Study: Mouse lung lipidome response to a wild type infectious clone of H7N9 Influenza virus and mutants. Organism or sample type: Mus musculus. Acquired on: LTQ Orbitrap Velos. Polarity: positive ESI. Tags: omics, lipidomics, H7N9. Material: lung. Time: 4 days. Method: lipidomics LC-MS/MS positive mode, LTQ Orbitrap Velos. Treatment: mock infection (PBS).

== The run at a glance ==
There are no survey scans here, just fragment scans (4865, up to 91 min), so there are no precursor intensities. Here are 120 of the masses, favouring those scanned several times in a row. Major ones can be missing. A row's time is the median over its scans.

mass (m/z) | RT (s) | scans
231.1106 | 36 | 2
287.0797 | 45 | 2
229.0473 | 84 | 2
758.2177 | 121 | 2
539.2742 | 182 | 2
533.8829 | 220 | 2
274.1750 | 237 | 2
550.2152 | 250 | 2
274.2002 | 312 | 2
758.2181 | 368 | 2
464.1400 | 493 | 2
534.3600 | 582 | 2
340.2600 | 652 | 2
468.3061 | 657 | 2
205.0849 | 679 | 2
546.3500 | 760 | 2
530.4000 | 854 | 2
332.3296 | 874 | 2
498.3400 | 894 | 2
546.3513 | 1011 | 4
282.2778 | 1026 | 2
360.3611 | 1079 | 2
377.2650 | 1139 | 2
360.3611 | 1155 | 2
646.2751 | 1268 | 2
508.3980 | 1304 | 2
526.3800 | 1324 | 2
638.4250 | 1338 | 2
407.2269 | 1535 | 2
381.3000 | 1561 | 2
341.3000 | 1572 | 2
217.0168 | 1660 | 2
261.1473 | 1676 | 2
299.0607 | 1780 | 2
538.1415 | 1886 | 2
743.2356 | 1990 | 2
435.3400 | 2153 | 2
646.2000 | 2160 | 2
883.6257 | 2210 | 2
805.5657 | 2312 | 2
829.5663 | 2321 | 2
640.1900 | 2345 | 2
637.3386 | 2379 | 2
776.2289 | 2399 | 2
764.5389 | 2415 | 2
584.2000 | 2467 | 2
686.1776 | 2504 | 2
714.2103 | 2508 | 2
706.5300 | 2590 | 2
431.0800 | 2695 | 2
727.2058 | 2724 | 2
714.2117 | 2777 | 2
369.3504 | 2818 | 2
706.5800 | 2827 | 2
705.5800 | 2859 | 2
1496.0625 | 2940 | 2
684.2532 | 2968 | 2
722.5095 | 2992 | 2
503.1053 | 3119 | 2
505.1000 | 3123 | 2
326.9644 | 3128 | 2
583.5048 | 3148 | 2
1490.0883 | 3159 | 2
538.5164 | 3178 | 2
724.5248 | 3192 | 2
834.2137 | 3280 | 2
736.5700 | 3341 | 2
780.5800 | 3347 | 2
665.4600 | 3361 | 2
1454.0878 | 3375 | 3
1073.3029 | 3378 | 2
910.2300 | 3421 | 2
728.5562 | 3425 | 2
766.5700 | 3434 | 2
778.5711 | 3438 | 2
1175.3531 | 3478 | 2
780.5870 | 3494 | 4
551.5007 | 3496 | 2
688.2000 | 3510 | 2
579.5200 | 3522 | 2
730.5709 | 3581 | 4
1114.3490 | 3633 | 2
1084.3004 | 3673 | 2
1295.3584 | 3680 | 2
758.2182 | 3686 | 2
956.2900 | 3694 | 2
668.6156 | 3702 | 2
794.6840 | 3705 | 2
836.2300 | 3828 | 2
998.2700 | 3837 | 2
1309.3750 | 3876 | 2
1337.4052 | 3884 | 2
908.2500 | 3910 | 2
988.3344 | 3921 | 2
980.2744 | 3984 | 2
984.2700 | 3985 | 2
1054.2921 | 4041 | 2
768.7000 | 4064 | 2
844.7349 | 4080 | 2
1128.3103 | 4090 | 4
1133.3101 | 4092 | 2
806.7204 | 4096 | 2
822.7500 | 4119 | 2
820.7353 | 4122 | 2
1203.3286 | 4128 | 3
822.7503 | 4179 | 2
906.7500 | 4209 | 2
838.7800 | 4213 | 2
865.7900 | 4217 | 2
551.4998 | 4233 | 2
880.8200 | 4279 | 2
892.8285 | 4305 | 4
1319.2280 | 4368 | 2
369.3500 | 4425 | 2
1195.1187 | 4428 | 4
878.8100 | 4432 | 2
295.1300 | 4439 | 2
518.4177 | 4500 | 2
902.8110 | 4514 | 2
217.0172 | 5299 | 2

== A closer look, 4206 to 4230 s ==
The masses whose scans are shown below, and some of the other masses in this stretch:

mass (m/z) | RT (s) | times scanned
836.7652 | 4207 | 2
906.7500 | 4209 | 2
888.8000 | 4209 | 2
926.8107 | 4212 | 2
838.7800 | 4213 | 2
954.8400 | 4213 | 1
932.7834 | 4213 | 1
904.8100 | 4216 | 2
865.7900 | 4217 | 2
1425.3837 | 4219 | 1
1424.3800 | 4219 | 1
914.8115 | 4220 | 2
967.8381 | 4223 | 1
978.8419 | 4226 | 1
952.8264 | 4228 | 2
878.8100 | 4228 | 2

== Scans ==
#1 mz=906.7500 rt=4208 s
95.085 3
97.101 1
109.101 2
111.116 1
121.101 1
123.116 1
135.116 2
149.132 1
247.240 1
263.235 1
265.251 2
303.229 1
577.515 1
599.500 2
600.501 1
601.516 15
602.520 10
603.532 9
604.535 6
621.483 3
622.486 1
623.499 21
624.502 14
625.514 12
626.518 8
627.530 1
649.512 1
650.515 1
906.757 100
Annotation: Ion formula probably C58H100NO6+. This scan alone may not settle the call. Confidence 0.84.
Fragment ions:
- 906.757 = C58H100NO6+ precursor
- 623.499 = C41H67O4+
- 621.483 = C41H65O4+
- 603.532 = C39H71O4+
- 601.516 = C39H69O4+
- 599.500 = C39H67O4+
- 265.251 = C18H33O+
- 263.235 = C18H31O+
- 135.116 = C10H15+
- 123.116 = C9H15+
- 121.101 = C9H13+
- 109.101 = C8H13+
- 97.101 = C7H13+
- 95.085 = C7H11+

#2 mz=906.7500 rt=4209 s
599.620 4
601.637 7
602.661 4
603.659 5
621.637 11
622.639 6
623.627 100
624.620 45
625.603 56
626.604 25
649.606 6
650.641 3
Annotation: Ion formula probably C58H100NO6+.

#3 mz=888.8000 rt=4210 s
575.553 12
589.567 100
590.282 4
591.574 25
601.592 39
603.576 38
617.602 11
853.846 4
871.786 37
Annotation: Composition C56H106NO6+; not identified further. This scan alone may not settle the call.

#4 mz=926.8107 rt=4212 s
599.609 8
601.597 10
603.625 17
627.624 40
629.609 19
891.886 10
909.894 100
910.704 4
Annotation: Composition C59H108NO6+; not identified further. This scan alone may not settle the call. Much of the strong signal is not assigned to this ion.

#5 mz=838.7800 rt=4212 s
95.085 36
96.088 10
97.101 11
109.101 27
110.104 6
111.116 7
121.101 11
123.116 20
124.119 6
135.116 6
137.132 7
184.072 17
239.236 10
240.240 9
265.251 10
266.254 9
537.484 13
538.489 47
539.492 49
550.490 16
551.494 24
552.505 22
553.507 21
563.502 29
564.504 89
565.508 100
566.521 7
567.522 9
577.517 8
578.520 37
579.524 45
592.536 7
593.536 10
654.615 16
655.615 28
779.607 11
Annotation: By mass alone: 137.132 C10H17+, 135.116 C10H15+, 123.116 C9H15+, 121.101 C9H13+, 111.116 C8H15+, 109.101 C8H13+, 97.101 C7H13+, 95.085 C7H11+.

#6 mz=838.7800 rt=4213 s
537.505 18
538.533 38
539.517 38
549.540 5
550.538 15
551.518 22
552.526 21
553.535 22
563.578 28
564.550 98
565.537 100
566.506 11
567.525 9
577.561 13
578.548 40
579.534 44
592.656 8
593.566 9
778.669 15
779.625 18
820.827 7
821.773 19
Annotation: Ion formula probably C52H104NO6+.

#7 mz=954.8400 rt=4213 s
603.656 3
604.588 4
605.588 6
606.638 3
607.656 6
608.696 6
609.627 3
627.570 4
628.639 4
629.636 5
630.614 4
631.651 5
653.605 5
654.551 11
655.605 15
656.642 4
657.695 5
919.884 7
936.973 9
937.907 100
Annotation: Ion formula probably C61H112NO6+. This scan alone may not settle the call. Much of the strong signal is not assigned to this ion.

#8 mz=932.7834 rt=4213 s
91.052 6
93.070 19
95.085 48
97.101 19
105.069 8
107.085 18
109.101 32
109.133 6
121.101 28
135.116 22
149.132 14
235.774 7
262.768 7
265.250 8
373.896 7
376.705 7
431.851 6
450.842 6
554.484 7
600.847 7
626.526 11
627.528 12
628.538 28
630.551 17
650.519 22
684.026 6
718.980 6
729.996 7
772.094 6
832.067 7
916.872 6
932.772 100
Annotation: By mass alone: 149.132 C11H17+, 135.116 C10H15+, 121.101 C9H13+, 109.101 C8H13+, 107.085 C8H11+, 105.069 C8H9+, 97.101 C7H13+, 95.085 C7H11+, 93.070 C7H9+.

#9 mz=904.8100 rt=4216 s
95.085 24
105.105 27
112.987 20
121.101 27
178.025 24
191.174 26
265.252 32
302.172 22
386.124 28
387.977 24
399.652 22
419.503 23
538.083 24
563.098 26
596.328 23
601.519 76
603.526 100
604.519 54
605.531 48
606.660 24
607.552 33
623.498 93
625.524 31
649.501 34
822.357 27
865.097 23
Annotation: By mass alone: 121.101 C9H13+, 95.085 C7H11+.

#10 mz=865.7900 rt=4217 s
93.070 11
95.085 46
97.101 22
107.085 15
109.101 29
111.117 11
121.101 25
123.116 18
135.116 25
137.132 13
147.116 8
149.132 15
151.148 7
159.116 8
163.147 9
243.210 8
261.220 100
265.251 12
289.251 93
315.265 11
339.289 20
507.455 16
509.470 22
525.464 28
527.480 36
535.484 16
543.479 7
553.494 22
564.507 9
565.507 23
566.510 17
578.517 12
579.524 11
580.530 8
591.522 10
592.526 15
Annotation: Ion formula probably C53H105N2O6+. Another ion of the same compound would help confirm this. Confidence 0.64.
Fragment ions:
- 592.526 = C37H70NO4+
- 580.530 = C36H70NO4+
- 566.510 = C35H68NO4+
- 553.494 = C33H65N2O4+
- 339.289 = C21H39O3+
- 289.251 = C20H33O+
- 265.251 = C18H33O+
- 261.220 = C18H29O+
- 243.210 = C18H27+
- 163.147 = C12H19+
- 159.116 = C12H15+
- 151.148 = C11H19+
- 149.132 = C11H17+
- 147.116 = C11H15+
- 137.132 = C10H17+
- 135.116 = C10H15+
- 123.116 = C9H15+
- 121.101 = C9H13+
- 111.117 = C8H15+
- 109.101 = C8H13+
- 107.085 = C8H11+
- 97.101 = C7H13+
- 95.085 = C7H11+
- 93.070 = C7H9+

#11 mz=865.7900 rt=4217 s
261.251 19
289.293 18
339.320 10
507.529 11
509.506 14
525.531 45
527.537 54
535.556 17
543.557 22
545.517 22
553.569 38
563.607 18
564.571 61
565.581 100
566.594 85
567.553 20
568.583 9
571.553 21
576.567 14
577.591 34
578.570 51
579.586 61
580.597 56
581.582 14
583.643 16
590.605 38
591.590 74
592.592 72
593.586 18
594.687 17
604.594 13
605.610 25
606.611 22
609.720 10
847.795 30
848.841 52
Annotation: Ion formula probably C53H105N2O6+. Another ion of the same compound would help confirm this.

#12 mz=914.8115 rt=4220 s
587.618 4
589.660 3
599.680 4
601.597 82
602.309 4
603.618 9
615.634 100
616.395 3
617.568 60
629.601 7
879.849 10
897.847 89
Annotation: Ion formula probably C58H108NO6+.

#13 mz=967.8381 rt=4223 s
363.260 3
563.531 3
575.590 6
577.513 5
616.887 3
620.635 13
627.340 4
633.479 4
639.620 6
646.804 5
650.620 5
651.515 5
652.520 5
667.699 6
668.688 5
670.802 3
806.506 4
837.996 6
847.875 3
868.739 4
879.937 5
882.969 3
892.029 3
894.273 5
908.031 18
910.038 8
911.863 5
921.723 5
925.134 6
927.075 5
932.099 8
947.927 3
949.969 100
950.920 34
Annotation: Ion formula probably C61H111N2O6+. Another ion of the same compound would help confirm this.

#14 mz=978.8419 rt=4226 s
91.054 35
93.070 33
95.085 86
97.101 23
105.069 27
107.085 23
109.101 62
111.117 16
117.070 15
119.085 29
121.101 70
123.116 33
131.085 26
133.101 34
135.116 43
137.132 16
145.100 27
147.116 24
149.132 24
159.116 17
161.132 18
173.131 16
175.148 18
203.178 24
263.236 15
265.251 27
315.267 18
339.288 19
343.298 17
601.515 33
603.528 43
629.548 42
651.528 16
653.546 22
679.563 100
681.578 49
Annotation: [M+NH4]+ of TG 60:7, C63H108O6 (rule-based lipid annotation). Only the total of carbons and double bonds is known.
Fragment ions:
- 681.578 = C45H77O4+
- 679.563 = C45H75O4+
- 653.546 = C43H73O4+
- 629.548 = C41H73O4+
- 601.515 = C39H69O4+
- 343.298 = C24H39O+
- 339.288 = C21H39O3+
- 315.267 = C22H35O+
- 265.251 = C18H33O+
- 263.236 = C18H31O+
- 203.178 = C15H23+
- 175.148 = C13H19+
- 173.131 = C13H17+
- 161.132 = C12H17+
- 159.116 = C12H15+
- 149.132 = C11H17+
- 147.116 = C11H15+
- 145.100 = C11H13+
- 137.132 = C10H17+
- 135.116 = C10H15+
- 133.101 = C10H13+
- 131.085 = C10H11+
- 123.116 = C9H15+
- 121.101 = C9H13+
- 119.085 = C9H11+
- 117.070 = C9H9+
- 111.117 = C8H15+
- 109.101 = C8H13+
- 107.085 = C8H11+
- 105.069 = C8H9+
- 97.101 = C7H13+
- 95.085 = C7H11+
- 93.070 = C7H9+
- 91.054 = C7H7+

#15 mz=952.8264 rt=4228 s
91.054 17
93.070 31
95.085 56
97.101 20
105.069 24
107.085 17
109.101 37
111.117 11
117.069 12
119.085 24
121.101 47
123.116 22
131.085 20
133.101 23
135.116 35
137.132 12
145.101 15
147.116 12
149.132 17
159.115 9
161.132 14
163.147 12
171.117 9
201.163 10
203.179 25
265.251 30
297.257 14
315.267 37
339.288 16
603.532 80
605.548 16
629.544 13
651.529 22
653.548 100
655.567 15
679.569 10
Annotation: triacylglycerol; TG 58:6; C61H106O6; [M+NH4]+.
Fragment ions:
- 655.567 = C43H75O4+
- 653.548 = C43H73O4+
- 605.548 = C39H73O4+
- 603.532 = C39H71O4+
- 339.288 = C21H39O3+
- 315.267 = C22H35O+
- 297.257 = C22H33+
- 265.251 = C18H33O+
- 203.179 = C15H23+
- 201.163 = C15H21+
- 171.117 = C13H15+
- 163.147 = C12H19+
- 161.132 = C12H17+
- 159.115 = C12H15+
- 149.132 = C11H17+
- 147.116 = C11H15+
- 145.101 = C11H13+
- 137.132 = C10H17+
- 135.116 = C10H15+
- 133.101 = C10H13+
- 131.085 = C10H11+
- 123.116 = C9H15+
- 121.101 = C9H13+
- 119.085 = C9H11+
- 117.069 = C9H9+
- 111.117 = C8H15+
- 109.101 = C8H13+
- 107.085 = C8H11+
- 105.069 = C8H9+
- 97.101 = C7H13+
- 95.085 = C7H11+
- 93.070 = C7H9+
- 91.054 = C7H7+

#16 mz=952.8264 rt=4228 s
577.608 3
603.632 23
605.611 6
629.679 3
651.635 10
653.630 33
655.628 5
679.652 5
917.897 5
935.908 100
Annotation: Composition C61H110NO6+; not identified further. This scan alone may not settle the call. Much of the strong signal is not assigned to this ion.

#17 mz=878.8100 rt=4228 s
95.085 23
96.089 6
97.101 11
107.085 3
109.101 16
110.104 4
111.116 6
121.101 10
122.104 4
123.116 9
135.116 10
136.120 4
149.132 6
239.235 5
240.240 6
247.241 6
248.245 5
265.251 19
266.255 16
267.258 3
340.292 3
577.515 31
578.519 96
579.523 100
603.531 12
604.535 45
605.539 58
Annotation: Composition C55H108NO6+; not identified further. This scan alone may not settle the call.

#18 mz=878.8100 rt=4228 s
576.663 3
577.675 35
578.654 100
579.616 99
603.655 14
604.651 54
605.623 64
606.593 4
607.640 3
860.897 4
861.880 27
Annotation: Ion formula probably C55H108NO6+. This scan alone may not settle the call.

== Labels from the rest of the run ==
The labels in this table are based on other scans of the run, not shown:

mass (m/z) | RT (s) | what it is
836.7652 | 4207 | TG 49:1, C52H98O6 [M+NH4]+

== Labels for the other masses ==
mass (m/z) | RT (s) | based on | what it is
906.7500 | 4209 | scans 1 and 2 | tentatively C58H100NO6+
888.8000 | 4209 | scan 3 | probably C56H106NO6+
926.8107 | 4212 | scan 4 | probably C59H108NO6+ (the spectrum may be mixed)
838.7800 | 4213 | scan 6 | tentatively C52H104NO6+
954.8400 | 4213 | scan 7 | tentatively C61H112NO6+ (the spectrum may be mixed)
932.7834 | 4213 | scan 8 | no label
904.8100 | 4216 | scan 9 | no label
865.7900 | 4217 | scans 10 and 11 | tentatively C53H105N2O6+
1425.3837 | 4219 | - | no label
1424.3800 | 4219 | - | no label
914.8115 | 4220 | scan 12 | tentatively C58H108NO6+
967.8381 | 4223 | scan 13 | tentatively C61H111N2O6+
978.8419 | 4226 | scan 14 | TG 60:7, C63H108O6 [M+NH4]+
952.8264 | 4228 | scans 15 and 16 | TG 58:6, C61H106O6 [M+NH4]+
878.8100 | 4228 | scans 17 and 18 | probably C55H108NO6+